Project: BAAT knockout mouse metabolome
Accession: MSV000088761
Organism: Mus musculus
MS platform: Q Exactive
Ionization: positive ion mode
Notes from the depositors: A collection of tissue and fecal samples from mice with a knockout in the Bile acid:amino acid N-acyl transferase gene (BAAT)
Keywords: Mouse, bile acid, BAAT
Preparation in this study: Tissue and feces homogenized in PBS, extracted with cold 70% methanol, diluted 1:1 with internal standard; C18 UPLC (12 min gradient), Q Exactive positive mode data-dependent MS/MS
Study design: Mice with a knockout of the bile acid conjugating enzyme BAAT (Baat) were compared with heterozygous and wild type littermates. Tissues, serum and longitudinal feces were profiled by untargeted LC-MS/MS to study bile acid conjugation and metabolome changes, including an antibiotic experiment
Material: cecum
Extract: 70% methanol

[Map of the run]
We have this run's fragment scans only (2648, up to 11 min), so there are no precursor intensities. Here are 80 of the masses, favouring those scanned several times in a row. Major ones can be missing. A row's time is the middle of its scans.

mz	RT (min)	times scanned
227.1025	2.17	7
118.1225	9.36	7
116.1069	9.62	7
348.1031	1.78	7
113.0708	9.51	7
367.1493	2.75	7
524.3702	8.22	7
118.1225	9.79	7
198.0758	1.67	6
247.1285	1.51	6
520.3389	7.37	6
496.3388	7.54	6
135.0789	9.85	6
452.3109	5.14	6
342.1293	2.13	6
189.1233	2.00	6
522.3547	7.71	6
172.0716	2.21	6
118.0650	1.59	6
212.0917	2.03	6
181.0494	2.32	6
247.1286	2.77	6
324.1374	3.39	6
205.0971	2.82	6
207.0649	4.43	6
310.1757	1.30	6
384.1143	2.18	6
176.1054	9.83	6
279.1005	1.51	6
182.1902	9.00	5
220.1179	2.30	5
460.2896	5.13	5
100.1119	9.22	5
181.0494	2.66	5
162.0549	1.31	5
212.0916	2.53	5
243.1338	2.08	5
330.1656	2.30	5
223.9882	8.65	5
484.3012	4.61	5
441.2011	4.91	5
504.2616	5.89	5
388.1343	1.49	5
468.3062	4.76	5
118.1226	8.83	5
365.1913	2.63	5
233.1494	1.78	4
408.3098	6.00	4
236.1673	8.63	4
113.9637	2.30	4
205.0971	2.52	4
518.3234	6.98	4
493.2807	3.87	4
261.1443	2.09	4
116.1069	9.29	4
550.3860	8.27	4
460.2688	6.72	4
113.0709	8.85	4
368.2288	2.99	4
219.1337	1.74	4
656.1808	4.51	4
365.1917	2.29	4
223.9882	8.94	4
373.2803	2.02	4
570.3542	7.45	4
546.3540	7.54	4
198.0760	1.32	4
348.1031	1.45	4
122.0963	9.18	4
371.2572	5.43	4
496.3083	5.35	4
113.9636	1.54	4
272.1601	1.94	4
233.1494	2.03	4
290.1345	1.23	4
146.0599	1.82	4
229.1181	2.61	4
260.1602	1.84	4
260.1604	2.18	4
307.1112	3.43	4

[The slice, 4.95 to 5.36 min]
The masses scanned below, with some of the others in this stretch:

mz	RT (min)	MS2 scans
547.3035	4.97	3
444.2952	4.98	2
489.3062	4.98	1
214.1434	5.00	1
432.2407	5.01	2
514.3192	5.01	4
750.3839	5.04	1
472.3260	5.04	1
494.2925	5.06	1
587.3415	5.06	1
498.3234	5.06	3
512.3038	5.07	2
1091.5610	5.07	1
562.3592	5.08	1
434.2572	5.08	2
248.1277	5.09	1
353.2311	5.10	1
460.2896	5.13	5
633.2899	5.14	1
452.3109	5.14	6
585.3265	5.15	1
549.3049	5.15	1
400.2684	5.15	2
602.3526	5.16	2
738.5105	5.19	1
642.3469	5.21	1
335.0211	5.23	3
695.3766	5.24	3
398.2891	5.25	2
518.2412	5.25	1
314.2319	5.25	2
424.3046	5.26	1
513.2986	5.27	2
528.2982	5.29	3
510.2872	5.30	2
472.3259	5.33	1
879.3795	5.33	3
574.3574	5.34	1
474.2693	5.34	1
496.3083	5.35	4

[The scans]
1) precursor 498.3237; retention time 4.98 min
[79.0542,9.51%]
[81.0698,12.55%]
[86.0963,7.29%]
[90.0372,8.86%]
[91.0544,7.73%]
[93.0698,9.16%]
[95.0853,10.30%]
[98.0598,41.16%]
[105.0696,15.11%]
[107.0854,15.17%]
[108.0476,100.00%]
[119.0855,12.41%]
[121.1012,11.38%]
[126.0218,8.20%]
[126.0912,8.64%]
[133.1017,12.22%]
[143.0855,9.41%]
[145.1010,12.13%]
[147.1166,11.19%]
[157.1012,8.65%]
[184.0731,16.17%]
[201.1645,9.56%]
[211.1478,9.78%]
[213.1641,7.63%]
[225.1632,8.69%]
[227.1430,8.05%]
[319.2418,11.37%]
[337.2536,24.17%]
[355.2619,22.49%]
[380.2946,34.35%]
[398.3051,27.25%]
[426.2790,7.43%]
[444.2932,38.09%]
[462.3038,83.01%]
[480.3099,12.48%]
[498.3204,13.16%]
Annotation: [M+H]+ of C27H47NO5S; best candidate, uncertain: CC(CCC(=O)NCCS(C)=O)C1CCC2C3C(O)CC4CC(O)CCC4(C)C3CC(O)C12C. Likely class: Steroids and steroid derivatives.
Ranked candidates for C27H47NO5S [M+H]+: CC(CCC(=O)NCCS(C)=O)C1CCC2C3C(O)CC4CC(O)CCC4(C)C3CC(O)C12C (0.56); other (0.44)
Fragment ions: m/z 498.3204 precursor; m/z 462.3038 C27H44NO3S+ loss of 2 H2O; m/z 444.2932 C27H42NO2S+ loss of 3 H2O; m/z 398.3051 C26H40NO2+; m/z 380.2946 C26H38NO+; m/z 355.2619 C24H35O2+; m/z 319.2418 C24H31+; m/z 227.1430 C16H19O+; m/z 225.1632 C17H21+; m/z 213.1641 C16H21+; m/z 211.1478 C16H19+; m/z 201.1645 C15H21+; m/z 157.1012 C12H13+; m/z 147.1166 C11H15+; m/z 145.1010 C11H13+; m/z 143.0855 C11H11+; m/z 133.1017 C10H13+; m/z 126.0912 C7H12NO+; m/z 126.0218 C2H8NO3S+; m/z 121.1012 C9H13+; m/z 119.0855 C9H11+; m/z 108.0476 C3H10NOS+; m/z 107.0854 C8H11+; m/z 105.0696 C8H9+; m/z 98.0598 C5H8NO+; m/z 95.0853 C7H11+; m/z 93.0698 C7H9+; m/z 91.0544 C7H7+; m/z 90.0372 C3H8NS+; m/z 86.0963 C5H12N+; m/z 81.0698 C6H9+; m/z 79.0542 C6H7+

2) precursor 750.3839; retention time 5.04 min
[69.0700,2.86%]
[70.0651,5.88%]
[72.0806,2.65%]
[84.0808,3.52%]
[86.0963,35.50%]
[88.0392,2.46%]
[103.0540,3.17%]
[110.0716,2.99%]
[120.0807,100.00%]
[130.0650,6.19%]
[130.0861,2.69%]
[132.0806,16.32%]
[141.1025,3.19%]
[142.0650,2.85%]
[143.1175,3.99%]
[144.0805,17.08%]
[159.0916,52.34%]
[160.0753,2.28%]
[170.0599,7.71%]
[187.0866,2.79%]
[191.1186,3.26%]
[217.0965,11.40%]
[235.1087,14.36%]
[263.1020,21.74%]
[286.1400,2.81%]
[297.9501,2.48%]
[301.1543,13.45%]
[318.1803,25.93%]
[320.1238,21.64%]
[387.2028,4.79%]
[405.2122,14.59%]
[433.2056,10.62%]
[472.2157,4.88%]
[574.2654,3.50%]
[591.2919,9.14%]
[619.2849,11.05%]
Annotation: C38H52N7O9+; most likely C38H51N7O9 as [M+H]+. No structure assigned.
Fragment ions: m/z 619.2849 C32H39N6O7+; m/z 591.2919 C31H39N6O6+; m/z 387.2028 C20H27N4O4+; m/z 320.1238 C15H18N3O5+; m/z 318.1803 C17H24N3O3+; m/z 301.1543 C17H21N2O3+; m/z 263.1020 C13H15N2O4+; m/z 217.0965 C12H13N2O2+; m/z 170.0599 C11H8NO+; m/z 159.0916 C10H11N2+; m/z 144.0805 C10H10N+; m/z 132.0806 C9H10N+; m/z 130.0650 C9H8N+; m/z 120.0807 C8H10N+; m/z 86.0963 C5H12N+; m/z 70.0651 C4H8N+

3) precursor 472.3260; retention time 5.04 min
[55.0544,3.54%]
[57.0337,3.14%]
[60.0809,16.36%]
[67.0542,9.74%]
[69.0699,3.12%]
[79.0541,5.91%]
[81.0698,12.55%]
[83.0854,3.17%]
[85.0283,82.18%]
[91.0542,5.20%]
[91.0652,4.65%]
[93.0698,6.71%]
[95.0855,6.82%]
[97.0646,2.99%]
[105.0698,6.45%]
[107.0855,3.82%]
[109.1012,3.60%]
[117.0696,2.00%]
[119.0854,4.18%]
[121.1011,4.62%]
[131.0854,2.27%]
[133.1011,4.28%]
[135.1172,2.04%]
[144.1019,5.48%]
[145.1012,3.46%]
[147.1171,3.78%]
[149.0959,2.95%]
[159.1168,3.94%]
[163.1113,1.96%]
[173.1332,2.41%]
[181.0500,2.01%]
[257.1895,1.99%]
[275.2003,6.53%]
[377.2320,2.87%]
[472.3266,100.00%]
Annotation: C25H46NO7+; most likely C25H45NO7 as [M+H]+. No structure assigned.
Fragment ions: m/z 472.3266 precursor; m/z 159.1168 C12H15+; m/z 147.1171 C11H15+; m/z 145.1012 C11H13+; m/z 144.1019 C7H14NO2+; m/z 133.1011 C10H13+; m/z 121.1011 C9H13+; m/z 119.0854 C9H11+; m/z 109.1012 C8H13+; m/z 107.0855 C8H11+; m/z 105.0698 C8H9+; m/z 95.0855 C7H11+; m/z 93.0698 C7H9+; m/z 91.0542 C7H7+; m/z 85.0283 C4H5O2+; m/z 81.0698 C6H9+; m/z 79.0541 C6H7+; m/z 67.0542 C5H7+; m/z 60.0809 C3H10N+; m/z 55.0544 C4H7+

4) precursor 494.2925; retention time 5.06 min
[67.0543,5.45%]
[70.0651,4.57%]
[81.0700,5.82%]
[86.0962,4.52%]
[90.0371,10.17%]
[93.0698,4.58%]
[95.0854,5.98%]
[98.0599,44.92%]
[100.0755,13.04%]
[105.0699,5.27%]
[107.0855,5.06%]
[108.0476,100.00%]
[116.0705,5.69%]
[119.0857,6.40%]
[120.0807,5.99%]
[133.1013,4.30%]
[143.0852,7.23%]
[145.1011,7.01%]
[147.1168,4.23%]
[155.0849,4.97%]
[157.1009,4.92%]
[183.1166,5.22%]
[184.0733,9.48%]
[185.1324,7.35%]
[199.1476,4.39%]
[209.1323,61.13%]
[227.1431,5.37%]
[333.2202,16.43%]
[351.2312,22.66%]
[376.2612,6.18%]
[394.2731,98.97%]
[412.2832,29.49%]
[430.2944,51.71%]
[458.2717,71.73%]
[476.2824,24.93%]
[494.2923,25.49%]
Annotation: The ion is C27H44NO5S+. Likely class: Steroids and steroid derivatives.
Fragment ions: m/z 494.2923 precursor; m/z 476.2824 C27H42NO4S+ loss of H2O; m/z 458.2717 C27H40NO3S+ loss of 2 H2O; m/z 430.2944 C26H40NO4+ loss of CH4OS; m/z 412.2832 C26H38NO3+; m/z 394.2731 C26H36NO2+; m/z 351.2312 C24H31O2+; m/z 333.2202 C24H29O+; m/z 227.1431 C16H19O+; m/z 209.1323 C16H17+; m/z 199.1476 C15H19+; m/z 185.1324 C14H17+; m/z 183.1166 C14H15+; m/z 157.1009 C12H13+; m/z 155.0849 C12H11+; m/z 147.1168 C11H15+; m/z 145.1011 C11H13+; m/z 143.0852 C11H11+; m/z 133.1013 C10H13+; m/z 120.0807 C8H10N+; m/z 119.0857 C9H11+; m/z 116.0705 C5H10NO2+; m/z 108.0476 C3H10NOS+; m/z 107.0855 C8H11+; m/z 105.0699 C8H9+; m/z 100.0755 C5H10NO+; m/z 98.0599 C5H8NO+; m/z 95.0854 C7H11+; m/z 93.0698 C7H9+; m/z 90.0371 C3H8NS+; m/z 86.0962 C5H12N+; m/z 81.0700 C6H9+; m/z 70.0651 C4H8N+; m/z 67.0543 C5H7+

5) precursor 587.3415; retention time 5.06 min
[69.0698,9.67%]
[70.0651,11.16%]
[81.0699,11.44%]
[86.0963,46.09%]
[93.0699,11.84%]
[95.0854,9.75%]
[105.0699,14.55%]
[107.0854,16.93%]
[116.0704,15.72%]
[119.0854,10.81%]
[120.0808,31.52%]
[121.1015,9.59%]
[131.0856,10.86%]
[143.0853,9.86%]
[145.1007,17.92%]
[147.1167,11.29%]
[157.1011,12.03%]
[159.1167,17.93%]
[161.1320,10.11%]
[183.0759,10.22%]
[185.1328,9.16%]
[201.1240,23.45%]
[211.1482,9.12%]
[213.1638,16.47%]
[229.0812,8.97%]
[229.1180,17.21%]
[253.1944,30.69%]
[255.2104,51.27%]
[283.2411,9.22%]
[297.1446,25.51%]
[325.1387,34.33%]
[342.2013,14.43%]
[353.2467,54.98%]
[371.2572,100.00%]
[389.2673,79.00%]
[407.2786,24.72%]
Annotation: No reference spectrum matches. No confident formula. Precursor loses C6H12O6 to 407.2786. Fragments with one fitting formula: 161.1320 C12H17+, 159.1167 C12H15+, 157.1011 C12H13+, 147.1167 C11H15+, 145.1007 C11H13+, 143.0853 C11H11+, 131.0856 C10H11+, 121.1015 C9H13+, 120.0808 C8H10N+, 119.0854 C9H11+, 116.0704 C5H10NO2+, 107.0854 C8H11+, 105.0699 C8H9+, 95.0854 C7H11+, 93.0699 C7H9+, 86.0963 C5H12N+, 81.0699 C6H9+, 70.0651 C4H8N+, 69.0698 C5H9+.

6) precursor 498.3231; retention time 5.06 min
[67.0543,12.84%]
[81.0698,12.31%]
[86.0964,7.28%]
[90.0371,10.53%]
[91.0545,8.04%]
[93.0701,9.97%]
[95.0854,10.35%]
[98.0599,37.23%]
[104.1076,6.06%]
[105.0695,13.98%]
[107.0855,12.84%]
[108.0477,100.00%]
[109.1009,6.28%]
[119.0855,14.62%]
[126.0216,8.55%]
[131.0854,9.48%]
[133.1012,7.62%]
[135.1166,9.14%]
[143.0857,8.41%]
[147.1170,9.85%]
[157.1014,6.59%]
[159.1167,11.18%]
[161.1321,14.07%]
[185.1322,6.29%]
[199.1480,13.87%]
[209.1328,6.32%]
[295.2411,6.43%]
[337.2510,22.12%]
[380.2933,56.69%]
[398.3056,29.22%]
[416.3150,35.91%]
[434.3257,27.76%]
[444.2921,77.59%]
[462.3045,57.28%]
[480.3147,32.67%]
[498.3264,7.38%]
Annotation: [M+H]+ of C27H47NO5S; best candidate, uncertain: CC(CCC(=O)NCCS(C)=O)C1CCC2C3C(O)CC4CC(O)CCC4(C)C3CC(O)C12C.
Ranked candidates for C27H47NO5S [M+H]+: CC(CCC(=O)NCCS(C)=O)C1CCC2C3C(O)CC4CC(O)CCC4(C)C3CC(O)C12C (0.55); other (0.45)
Fragment ions: m/z 498.3264 precursor; m/z 480.3147 C27H46NO4S+ loss of H2O; m/z 462.3045 C27H44NO3S+ loss of 2 H2O; m/z 444.2921 C27H42NO2S+ loss of 3 H2O; m/z 434.3257 C26H44NO4+ loss of CH4OS; m/z 416.3150 C26H42NO3+; m/z 398.3056 C26H40NO2+; m/z 380.2933 C26H38NO+; m/z 337.2510 C24H33O+; m/z 209.1328 C16H17+; m/z 199.1480 C15H19+; m/z 185.1322 C14H17+; m/z 161.1321 C12H17+; m/z 159.1167 C12H15+; m/z 157.1014 C12H13+; m/z 147.1170 C11H15+; m/z 143.0857 C11H11+; m/z 135.1166 C10H15+; m/z 133.1012 C10H13+; m/z 131.0854 C10H11+; m/z 126.0216 C2H8NO3S+; m/z 119.0855 C9H11+; m/z 109.1009 C8H13+; m/z 108.0477 C3H10NOS+; m/z 107.0855 C8H11+; m/z 105.0695 C8H9+; m/z 104.1076 C5H14NO+; m/z 98.0599 C5H8NO+; m/z 95.0854 C7H11+; m/z 93.0701 C7H9+; m/z 91.0545 C7H7+; m/z 90.0371 C3H8NS+; m/z 86.0964 C5H12N+; m/z 81.0698 C6H9+; m/z 67.0543 C5H7+

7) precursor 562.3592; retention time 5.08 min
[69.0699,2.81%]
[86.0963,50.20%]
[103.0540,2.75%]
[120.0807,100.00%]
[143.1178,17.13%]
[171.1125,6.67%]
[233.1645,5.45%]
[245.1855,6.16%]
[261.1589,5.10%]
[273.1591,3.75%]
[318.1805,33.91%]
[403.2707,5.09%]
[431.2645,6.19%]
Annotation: C29H48N5O6+; most likely C29H47N5O6 as [M+H]+. No structure assigned.
Fragment ions: m/z 431.2645 C23H35N4O4+; m/z 403.2707 C22H35N4O3+; m/z 318.1805 C17H24N3O3+; m/z 261.1589 C15H21N2O2+; m/z 245.1855 C12H25N2O3+; m/z 233.1645 C14H21N2O+; m/z 171.1125 C8H15N2O2+; m/z 143.1178 C7H15N2O+; m/z 120.0807 C8H10N+; m/z 86.0963 C5H12N+

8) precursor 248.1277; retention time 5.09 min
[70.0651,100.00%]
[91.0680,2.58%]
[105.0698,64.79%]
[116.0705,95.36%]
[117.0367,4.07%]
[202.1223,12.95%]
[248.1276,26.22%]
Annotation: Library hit: O=C(O)C1CCCN1C(=O)CCc1ccccc1; C14H17NO3; [M+H]+.
Fragment ions: m/z 248.1276 precursor; m/z 202.1223 C13H16NO+ loss of CH2O2; m/z 116.0705 C5H10NO2+ (*N1CCCC1C(=O)O); m/z 105.0698 C8H9+ (*CCc1ccccc1); m/z 70.0651 C4H8N+ pyrrolinium (proline/pyrrolidine immonium)

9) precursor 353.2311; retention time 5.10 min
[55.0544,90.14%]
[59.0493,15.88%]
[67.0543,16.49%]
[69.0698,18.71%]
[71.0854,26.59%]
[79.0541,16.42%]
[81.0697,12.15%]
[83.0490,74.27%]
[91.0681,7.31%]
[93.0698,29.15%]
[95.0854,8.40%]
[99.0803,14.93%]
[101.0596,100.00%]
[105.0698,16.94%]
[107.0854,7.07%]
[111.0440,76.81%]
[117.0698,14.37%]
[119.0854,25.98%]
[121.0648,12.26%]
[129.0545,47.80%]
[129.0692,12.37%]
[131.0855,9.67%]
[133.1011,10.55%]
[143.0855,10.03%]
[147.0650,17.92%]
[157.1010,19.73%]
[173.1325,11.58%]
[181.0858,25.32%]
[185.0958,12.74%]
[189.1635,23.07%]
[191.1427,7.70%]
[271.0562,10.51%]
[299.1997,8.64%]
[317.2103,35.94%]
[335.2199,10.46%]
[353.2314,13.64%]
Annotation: The ion is C20H33O5+.
Fragment ions: m/z 353.2314 precursor; m/z 317.2103 C20H29O3+ loss of 2 H2O; m/z 299.1997 C20H27O2+ loss of 3 H2O; m/z 191.1427 C13H19O+; m/z 189.1635 C14H21+; m/z 185.0958 C13H13O+; m/z 181.0858 C10H13O3+; m/z 173.1325 C13H17+; m/z 157.1010 C12H13+; m/z 147.0650 C6H11O4+; m/z 143.0855 C11H11+; m/z 133.1011 C10H13+; m/z 131.0855 C10H11+; m/z 129.0692 C10H9+; m/z 129.0545 C6H9O3+; m/z 121.0648 C8H9O+; m/z 119.0854 C9H11+; m/z 117.0698 C9H9+; m/z 111.0440 C6H7O2+; m/z 107.0854 C8H11+; m/z 105.0698 C8H9+; m/z 101.0596 C5H9O2+; m/z 99.0803 C6H11O+; m/z 95.0854 C7H11+; m/z 93.0698 C7H9+; m/z 83.0490 C5H7O+; m/z 81.0697 C6H9+; m/z 79.0541 C6H7+; m/z 71.0854 C5H11+; m/z 69.0698 C5H9+; m/z 67.0543 C5H7+; m/z 59.0493 C3H7O+; m/z 55.0544 C4H7+

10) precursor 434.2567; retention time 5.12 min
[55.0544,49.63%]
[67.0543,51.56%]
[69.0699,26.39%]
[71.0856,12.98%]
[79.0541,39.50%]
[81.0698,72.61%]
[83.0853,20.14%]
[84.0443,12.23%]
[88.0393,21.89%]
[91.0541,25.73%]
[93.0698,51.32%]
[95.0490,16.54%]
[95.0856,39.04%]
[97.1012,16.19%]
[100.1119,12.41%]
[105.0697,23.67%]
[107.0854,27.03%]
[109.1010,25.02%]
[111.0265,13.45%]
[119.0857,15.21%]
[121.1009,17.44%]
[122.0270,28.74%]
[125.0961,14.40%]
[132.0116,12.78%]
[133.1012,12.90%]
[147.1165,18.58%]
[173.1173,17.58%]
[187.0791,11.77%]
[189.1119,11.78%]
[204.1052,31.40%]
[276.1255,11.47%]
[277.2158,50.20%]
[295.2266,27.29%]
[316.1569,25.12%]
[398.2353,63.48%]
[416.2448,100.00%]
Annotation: C21H40NO6S+; most likely C21H39NO6S as [M+H]+. No structure assigned.
Fragment ions: m/z 416.2448 C21H38NO5S+ loss of H2O; m/z 398.2353 C21H36NO4S+ loss of 2 H2O; m/z 316.1569 C15H26NO4S+; m/z 295.2266 C18H31O3+; m/z 277.2158 C18H29O2+; m/z 276.1255 C12H22NO4S+; m/z 204.1052 C9H18NO2S+; m/z 189.1119 C9H17O4+; m/z 187.0791 C9H15O2S+; m/z 173.1173 C9H17O3+; m/z 147.1165 C11H15+; m/z 133.1012 C10H13+; m/z 132.0116 C4H6NO2S+; m/z 125.0961 C8H13O+; m/z 122.0270 C3H8NO2S+; m/z 121.1009 C9H13+; m/z 119.0857 C9H11+; m/z 111.0265 C6H7S+; m/z 109.1010 C8H13+; m/z 107.0854 C8H11+; m/z 105.0697 C8H9+; m/z 100.1119 C6H14N+; m/z 97.1012 C7H13+; m/z 95.0856 C7H11+; m/z 95.0490 C6H7O+; m/z 93.0698 C7H9+; m/z 91.0541 C7H7+; m/z 88.0393 C3H6NO2+; m/z 84.0443 C4H6NO+; m/z 83.0853 C6H11+; m/z 81.0698 C6H9+; m/z 79.0541 C6H7+; m/z 71.0856 C5H11+; m/z 69.0699 C5H9+; m/z 67.0543 C5H7+; m/z 55.0544 C4H7+

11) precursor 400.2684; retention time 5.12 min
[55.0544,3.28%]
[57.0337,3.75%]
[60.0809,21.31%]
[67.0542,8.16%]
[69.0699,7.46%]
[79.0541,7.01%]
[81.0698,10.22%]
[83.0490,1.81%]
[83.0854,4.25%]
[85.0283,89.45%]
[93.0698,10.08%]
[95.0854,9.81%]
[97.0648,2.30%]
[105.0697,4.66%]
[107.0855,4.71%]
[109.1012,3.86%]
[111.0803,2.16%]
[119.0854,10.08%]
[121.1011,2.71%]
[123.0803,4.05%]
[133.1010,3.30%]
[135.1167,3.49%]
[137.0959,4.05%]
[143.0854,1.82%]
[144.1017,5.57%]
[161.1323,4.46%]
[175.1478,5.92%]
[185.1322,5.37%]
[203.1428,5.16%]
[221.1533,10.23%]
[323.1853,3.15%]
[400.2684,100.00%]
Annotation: Lipid: CAR 14:2;O2 (C21H37NO6, [M+H]+).
Fragment ions: m/z 400.2684 precursor; m/z 221.1533 C14H21O2+; m/z 203.1428 C14H19O+; m/z 185.1322 C14H17+; m/z 175.1478 C13H19+; m/z 161.1323 C12H17+; m/z 144.1017 C7H14NO2+; m/z 137.0959 C9H13O+; m/z 123.0803 C8H11O+; m/z 119.0854 C9H11+; m/z 109.1012 C8H13+; m/z 107.0855 C8H11+; m/z 105.0697 C8H9+; m/z 95.0854 C7H11+; m/z 93.0698 C7H9+; m/z 85.0283 C4H5O2+; m/z 83.0854 C6H11+; m/z 81.0698 C6H9+; m/z 79.0541 C6H7+; m/z 69.0699 C5H9+; m/z 67.0542 C5H7+; m/z 60.0809 C3H10N+; m/z 57.0337 C3H5O+

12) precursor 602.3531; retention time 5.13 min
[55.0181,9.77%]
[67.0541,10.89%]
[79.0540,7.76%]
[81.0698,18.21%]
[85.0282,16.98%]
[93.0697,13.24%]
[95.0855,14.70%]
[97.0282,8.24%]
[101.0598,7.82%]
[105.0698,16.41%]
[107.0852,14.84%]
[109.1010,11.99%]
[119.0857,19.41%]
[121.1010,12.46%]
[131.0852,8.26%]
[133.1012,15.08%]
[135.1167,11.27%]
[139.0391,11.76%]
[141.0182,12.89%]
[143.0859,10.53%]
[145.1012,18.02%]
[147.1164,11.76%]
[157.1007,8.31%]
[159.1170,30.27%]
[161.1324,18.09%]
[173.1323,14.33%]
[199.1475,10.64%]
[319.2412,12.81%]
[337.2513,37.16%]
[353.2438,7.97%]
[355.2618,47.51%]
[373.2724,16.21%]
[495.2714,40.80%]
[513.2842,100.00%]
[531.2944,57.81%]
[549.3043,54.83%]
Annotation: Tentatively choloyl-24-O-(beta-glucuronate), CC(CCC(=O)OC1OC(C(=O)O)C(O)C(O)C1O)C1CCC2C3C(O)CC4CC(O)CCC4(C)C3CC(O)C12C or a related isomer (C30H48O11, [M+NH4]+). Likely class: Steroids and steroid derivatives.
Ranked candidates for C30H48O11 [M+NH4]+: choloyl-24-O-(beta-glucuronate), CC(CCC(=O)OC1OC(C(=O)O)C(O)C(O)C1O)C1CCC2C3C(O)CC4CC(O)CCC4(C)C3CC(O)C12C (0.16); Cholic acid glucuronide, CC(CCC(=O)O)C1CCC2C3C(O)CC4CC(OC5OC(C(=O)O)C(O)C(O)C5O)CCC4(C)C3CC(O)C12C (0.05); other (0.79)
Fragment ions: m/z 549.3043 C30H45O9+ loss of 2 H2O + NH3; m/z 531.2944 C30H43O8+; m/z 513.2842 C30H41O7+; m/z 373.2724 C24H37O3+; m/z 319.2412 C24H31+; m/z 199.1475 C15H19+; m/z 173.1323 C13H17+; m/z 161.1324 C12H17+; m/z 159.1170 C12H15+; m/z 157.1007 C12H13+; m/z 147.1164 C11H15+; m/z 145.1012 C11H13+; m/z 143.0859 C11H11+; m/z 141.0182 C6H5O4+; m/z 139.0391 C7H7O3+; m/z 135.1167 C10H15+; m/z 133.1012 C10H13+; m/z 131.0852 C10H11+; m/z 121.1010 C9H13+; m/z 119.0857 C9H11+; m/z 109.1010 C8H13+; m/z 107.0852 C8H11+; m/z 105.0698 C8H9+; m/z 101.0598 C5H9O2+; m/z 97.0282 C5H5O2+; m/z 95.0855 C7H11+; m/z 93.0697 C7H9+; m/z 85.0282 C4H5O2+; m/z 81.0698 C6H9+; m/z 79.0540 C6H7+; m/z 67.0541 C5H7+; m/z 55.0181 C3H3O+

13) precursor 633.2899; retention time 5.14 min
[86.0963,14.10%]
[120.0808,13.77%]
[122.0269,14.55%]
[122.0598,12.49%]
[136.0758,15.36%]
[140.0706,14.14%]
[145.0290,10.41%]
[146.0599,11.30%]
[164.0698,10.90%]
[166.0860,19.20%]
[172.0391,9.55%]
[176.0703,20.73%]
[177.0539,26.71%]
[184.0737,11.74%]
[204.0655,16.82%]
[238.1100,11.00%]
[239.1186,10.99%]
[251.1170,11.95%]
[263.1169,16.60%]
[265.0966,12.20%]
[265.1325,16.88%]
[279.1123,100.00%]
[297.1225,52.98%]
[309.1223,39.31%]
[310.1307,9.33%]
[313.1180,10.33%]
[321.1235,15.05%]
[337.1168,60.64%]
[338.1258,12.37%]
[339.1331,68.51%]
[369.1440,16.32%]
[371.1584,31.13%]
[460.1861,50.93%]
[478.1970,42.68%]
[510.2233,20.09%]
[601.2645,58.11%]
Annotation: C34H41N4O8+; most likely C34H40N4O8 as [M+H]+. No structure assigned.
Ranked candidates for C34H40N4O8 [M+H]+: C=CC1=C(C)C(Cc2[nH]c(C3c4[nH]c(CC5NC(=O)C(C)=C5CCO)c(C)c4C(=O)C3C(=O)OC)c(CCC(=O)O)c2C)NC1=O (0.45); COC(=O)C1C(=O)c2c([nH]c(Cc3[nH]c(C=O)c(C)c3CCO)c2C)C1c1[nH]c(CC2NC(=O)C(C)=C2C)c(C)c1CCC(=O)O (in silico) (0.03); other (0.52)
Fragment ions: m/z 601.2645 C33H37N4O7+ loss of CH4O; m/z 510.2233 C27H32N3O7+; m/z 478.1970 C26H28N3O6+; m/z 460.1861 C26H26N3O5+; m/z 371.1584 C20H23N2O5+; m/z 369.1440 C20H21N2O5+; m/z 339.1331 C19H19N2O4+; m/z 338.1258 C19H18N2O4+•; m/z 337.1168 C19H17N2O4+; m/z 321.1235 C19H17N2O3+; m/z 313.1180 C17H17N2O4+; m/z 309.1223 C18H17N2O3+; m/z 297.1225 C17H17N2O3+; m/z 279.1123 C17H15N2O2+; m/z 265.1325 C17H17N2O+; m/z 265.0966 C16H13N2O2+; m/z 263.1169 C17H15N2O+; m/z 251.1170 C16H15N2O+; m/z 239.1186 C15H15N2O+; m/z 238.1100 C15H14N2O+•; m/z 204.0655 C11H10NO3+; m/z 177.0539 C10H9O3+; m/z 176.0703 C10H10NO2+; m/z 172.0391 C10H6NO2+; m/z 166.0860 C9H12NO2+; m/z 164.0698 C9H10NO2+; m/z 146.0599 C9H8NO+; m/z 145.0290 C9H5O2+; m/z 140.0706 C7H10NO2+; m/z 136.0758 C8H10NO+; m/z 122.0598 C7H8NO+; m/z 120.0808 C8H10N+; m/z 86.0963 C5H12N+

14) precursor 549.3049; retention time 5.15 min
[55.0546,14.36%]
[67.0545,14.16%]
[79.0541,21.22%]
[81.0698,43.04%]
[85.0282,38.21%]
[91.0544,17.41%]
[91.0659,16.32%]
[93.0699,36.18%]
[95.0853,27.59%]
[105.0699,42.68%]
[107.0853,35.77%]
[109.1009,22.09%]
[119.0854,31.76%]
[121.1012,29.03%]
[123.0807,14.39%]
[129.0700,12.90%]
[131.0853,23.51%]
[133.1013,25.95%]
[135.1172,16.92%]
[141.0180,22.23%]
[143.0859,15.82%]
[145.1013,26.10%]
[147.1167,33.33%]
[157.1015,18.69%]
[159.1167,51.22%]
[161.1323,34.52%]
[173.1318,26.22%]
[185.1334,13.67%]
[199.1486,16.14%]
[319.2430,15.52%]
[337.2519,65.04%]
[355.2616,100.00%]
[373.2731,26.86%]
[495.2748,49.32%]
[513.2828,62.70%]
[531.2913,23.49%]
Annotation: Elutes with scan 12, and the two masses fit one molecule, C30H48O11, as [M+NH4]+ there and [M+H-2H2O]+ here. That would make the ion C30H45O9+.
Fragment ions: m/z 513.2828 C30H41O7+ loss of 2 H2O; m/z 495.2748 C30H39O6+ loss of 3 H2O; m/z 373.2731 C24H37O3+; m/z 355.2616 C24H35O2+; m/z 337.2519 C24H33O+; m/z 199.1486 C15H19+; m/z 173.1318 C13H17+; m/z 161.1323 C12H17+; m/z 159.1167 C12H15+; m/z 157.1015 C12H13+; m/z 147.1167 C11H15+; m/z 145.1013 C11H13+; m/z 143.0859 C11H11+; m/z 141.0180 C6H5O4+; m/z 135.1172 C10H15+; m/z 133.1013 C10H13+; m/z 131.0853 C10H11+; m/z 129.0700 C10H9+; m/z 123.0807 C8H11O+; m/z 121.1012 C9H13+; m/z 119.0854 C9H11+; m/z 109.1009 C8H13+; m/z 107.0853 C8H11+; m/z 105.0699 C8H9+; m/z 95.0853 C7H11+; m/z 93.0699 C7H9+; m/z 91.0544 C7H7+; m/z 85.0282 C4H5O2+; m/z 81.0698 C6H9+; m/z 79.0541 C6H7+; m/z 67.0545 C5H7+; m/z 55.0546 C4H7+

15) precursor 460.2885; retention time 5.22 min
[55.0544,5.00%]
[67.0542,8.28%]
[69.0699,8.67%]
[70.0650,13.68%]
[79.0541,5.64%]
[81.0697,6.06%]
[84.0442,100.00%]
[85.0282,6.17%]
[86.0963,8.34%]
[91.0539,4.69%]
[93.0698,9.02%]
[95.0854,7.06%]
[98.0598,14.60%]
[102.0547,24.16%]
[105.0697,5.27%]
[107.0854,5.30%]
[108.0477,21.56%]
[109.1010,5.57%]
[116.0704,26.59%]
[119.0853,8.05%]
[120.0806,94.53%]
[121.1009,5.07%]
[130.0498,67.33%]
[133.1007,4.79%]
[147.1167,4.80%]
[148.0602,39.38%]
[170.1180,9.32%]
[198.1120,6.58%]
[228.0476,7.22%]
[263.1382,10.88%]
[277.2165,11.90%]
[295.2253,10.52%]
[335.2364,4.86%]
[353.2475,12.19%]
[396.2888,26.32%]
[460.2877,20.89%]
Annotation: C23H42NO8+; most likely C23H41NO8 as [M+H]+. No structure assigned.
Fragment ions: m/z 460.2877 precursor; m/z 277.2165 C18H29O2+; m/z 198.1120 C10H16NO3+; m/z 170.1180 C9H16NO2+; m/z 148.0602 C5H10NO4+; m/z 147.1167 C11H15+; m/z 133.1007 C10H13+; m/z 130.0498 C5H8NO3+; m/z 121.1009 C9H13+; m/z 120.0806 C8H10N+; m/z 119.0853 C9H11+; m/z 116.0704 C5H10NO2+; m/z 109.1010 C8H13+; m/z 107.0854 C8H11+; m/z 105.0697 C8H9+; m/z 102.0547 C4H8NO2+; m/z 98.0598 C5H8NO+; m/z 95.0854 C7H11+; m/z 93.0698 C7H9+; m/z 91.0539 C7H7+; m/z 86.0963 C5H12N+; m/z 85.0282 C4H5O2+; m/z 84.0442 C4H6NO+; m/z 81.0697 C6H9+; m/z 79.0541 C6H7+; m/z 70.0650 C4H8N+; m/z 69.0699 C5H9+; m/z 67.0542 C5H7+; m/z 55.0544 C4H7+

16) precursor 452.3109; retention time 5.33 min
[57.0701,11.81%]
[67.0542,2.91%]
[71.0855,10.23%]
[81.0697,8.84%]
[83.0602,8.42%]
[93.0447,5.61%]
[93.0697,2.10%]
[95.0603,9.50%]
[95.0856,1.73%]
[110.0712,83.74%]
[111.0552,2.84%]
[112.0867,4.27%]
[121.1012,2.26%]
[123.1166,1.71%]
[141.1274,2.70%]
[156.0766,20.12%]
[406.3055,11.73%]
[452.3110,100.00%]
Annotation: C24H42N3O5+; most likely C24H41N3O5 as [M+H]+. No structure assigned.
Ranked candidates for C24H41N3O5 [M+H]+: O=C(O)CCCCCCCCCCCCCCCCC(=O)NC(Cc1cnc[nH]1)C(=O)O (in silico) (0.09); O=C(CCCCCCCC1OC1CCCCCCCCO)NC(Cc1cnc[nH]1)C(=O)O (in silico) (0.05); other (0.86)
Fragment ions: m/z 452.3110 precursor; m/z 406.3055 C23H40N3O3+ loss of CH2O2; m/z 156.0766 C6H10N3O2+; m/z 112.0867 C5H10N3+; m/z 110.0712 C5H8N3+; m/z 95.0603 C5H7N2+; m/z 93.0447 C5H5N2+; m/z 83.0602 C4H7N2+; m/z 81.0697 C6H9+; m/z 71.0855 C5H11+; m/z 57.0701 C4H9+

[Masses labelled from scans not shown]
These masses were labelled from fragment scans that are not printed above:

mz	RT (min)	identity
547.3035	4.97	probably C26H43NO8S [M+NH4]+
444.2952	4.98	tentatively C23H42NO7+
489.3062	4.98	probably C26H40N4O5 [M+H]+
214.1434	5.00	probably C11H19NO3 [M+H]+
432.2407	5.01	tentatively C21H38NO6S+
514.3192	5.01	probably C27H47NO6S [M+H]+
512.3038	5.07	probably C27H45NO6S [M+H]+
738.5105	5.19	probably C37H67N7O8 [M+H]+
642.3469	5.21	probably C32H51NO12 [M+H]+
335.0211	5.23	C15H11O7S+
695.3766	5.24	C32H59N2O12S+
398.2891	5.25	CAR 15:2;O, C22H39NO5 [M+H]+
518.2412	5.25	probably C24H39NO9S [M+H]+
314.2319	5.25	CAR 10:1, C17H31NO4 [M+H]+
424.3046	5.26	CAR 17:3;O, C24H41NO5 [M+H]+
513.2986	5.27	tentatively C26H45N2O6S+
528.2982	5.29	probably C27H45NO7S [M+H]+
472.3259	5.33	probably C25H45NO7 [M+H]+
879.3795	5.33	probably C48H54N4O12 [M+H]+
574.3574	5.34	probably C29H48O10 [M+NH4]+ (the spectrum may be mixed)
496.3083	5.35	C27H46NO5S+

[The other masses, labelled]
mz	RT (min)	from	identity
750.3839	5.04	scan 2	probably C38H51N7O9 [M+H]+
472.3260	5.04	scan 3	probably C25H45NO7 [M+H]+
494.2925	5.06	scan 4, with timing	probably [M+H-H2O]+ of the molecule that gives 512.3038 (C27H45NO6S)
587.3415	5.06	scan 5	unknown
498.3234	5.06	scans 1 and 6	tentatively CC(CCC(=O)NCCS(C)=O)C1CCC2C3C(O)CC4CC(O)CCC4(C)C3CC(O)C12C, C27H47NO5S [M+H]+
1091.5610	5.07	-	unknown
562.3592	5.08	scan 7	probably C29H47N5O6 [M+H]+
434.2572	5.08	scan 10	probably C21H39NO6S [M+H]+
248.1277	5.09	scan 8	putatively O=C(O)C1CCCN1C(=O)CCc1ccccc1, C14H17NO3 [M+H]+
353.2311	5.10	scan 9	C20H33O5+
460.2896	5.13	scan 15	probably C23H41NO8 [M+H]+
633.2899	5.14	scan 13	probably C34H40N4O8 [M+H]+
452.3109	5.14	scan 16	probably C24H41N3O5 [M+H]+
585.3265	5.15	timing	probably [M+H]+ of the molecule that gives 602.3526 (tentatively choloyl-24-O-(beta-glucuronate) or an isomer)
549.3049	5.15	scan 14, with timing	probably [M+H-2H2O]+ of the molecule that gives 602.3526 (tentatively choloyl-24-O-(beta-glucuronate) or an isomer)
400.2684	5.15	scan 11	CAR 14:2;O2, C21H37NO6 [M+H]+
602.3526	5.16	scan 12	tentatively choloyl-24-O-(beta-glucuronate) or an isomer, C30H48O11 [M+NH4]+
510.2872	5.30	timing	probably [M+H-H2O]+ of the molecule that gives 528.2982 (C27H45NO7S)
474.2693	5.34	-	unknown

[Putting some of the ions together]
- At 5.07 min, 2 masses probably come from one molecule, C27H45NO6S: 512.3038 [M+H]+ and 494.2925 [M+H-H2O]+.
- At 5.16 min, 3 masses probably come from one molecule, tentatively choloyl-24-O-(beta-glucuronate) or an isomer (C30H48O11): 602.3526 [M+NH4]+, 585.3265 [M+H]+ and 549.3049 [M+H-2H2O]+.
- At 5.29 min, 2 masses probably come from one molecule, C27H45NO7S: 528.2982 [M+H]+ and 510.2872 [M+H-H2O]+.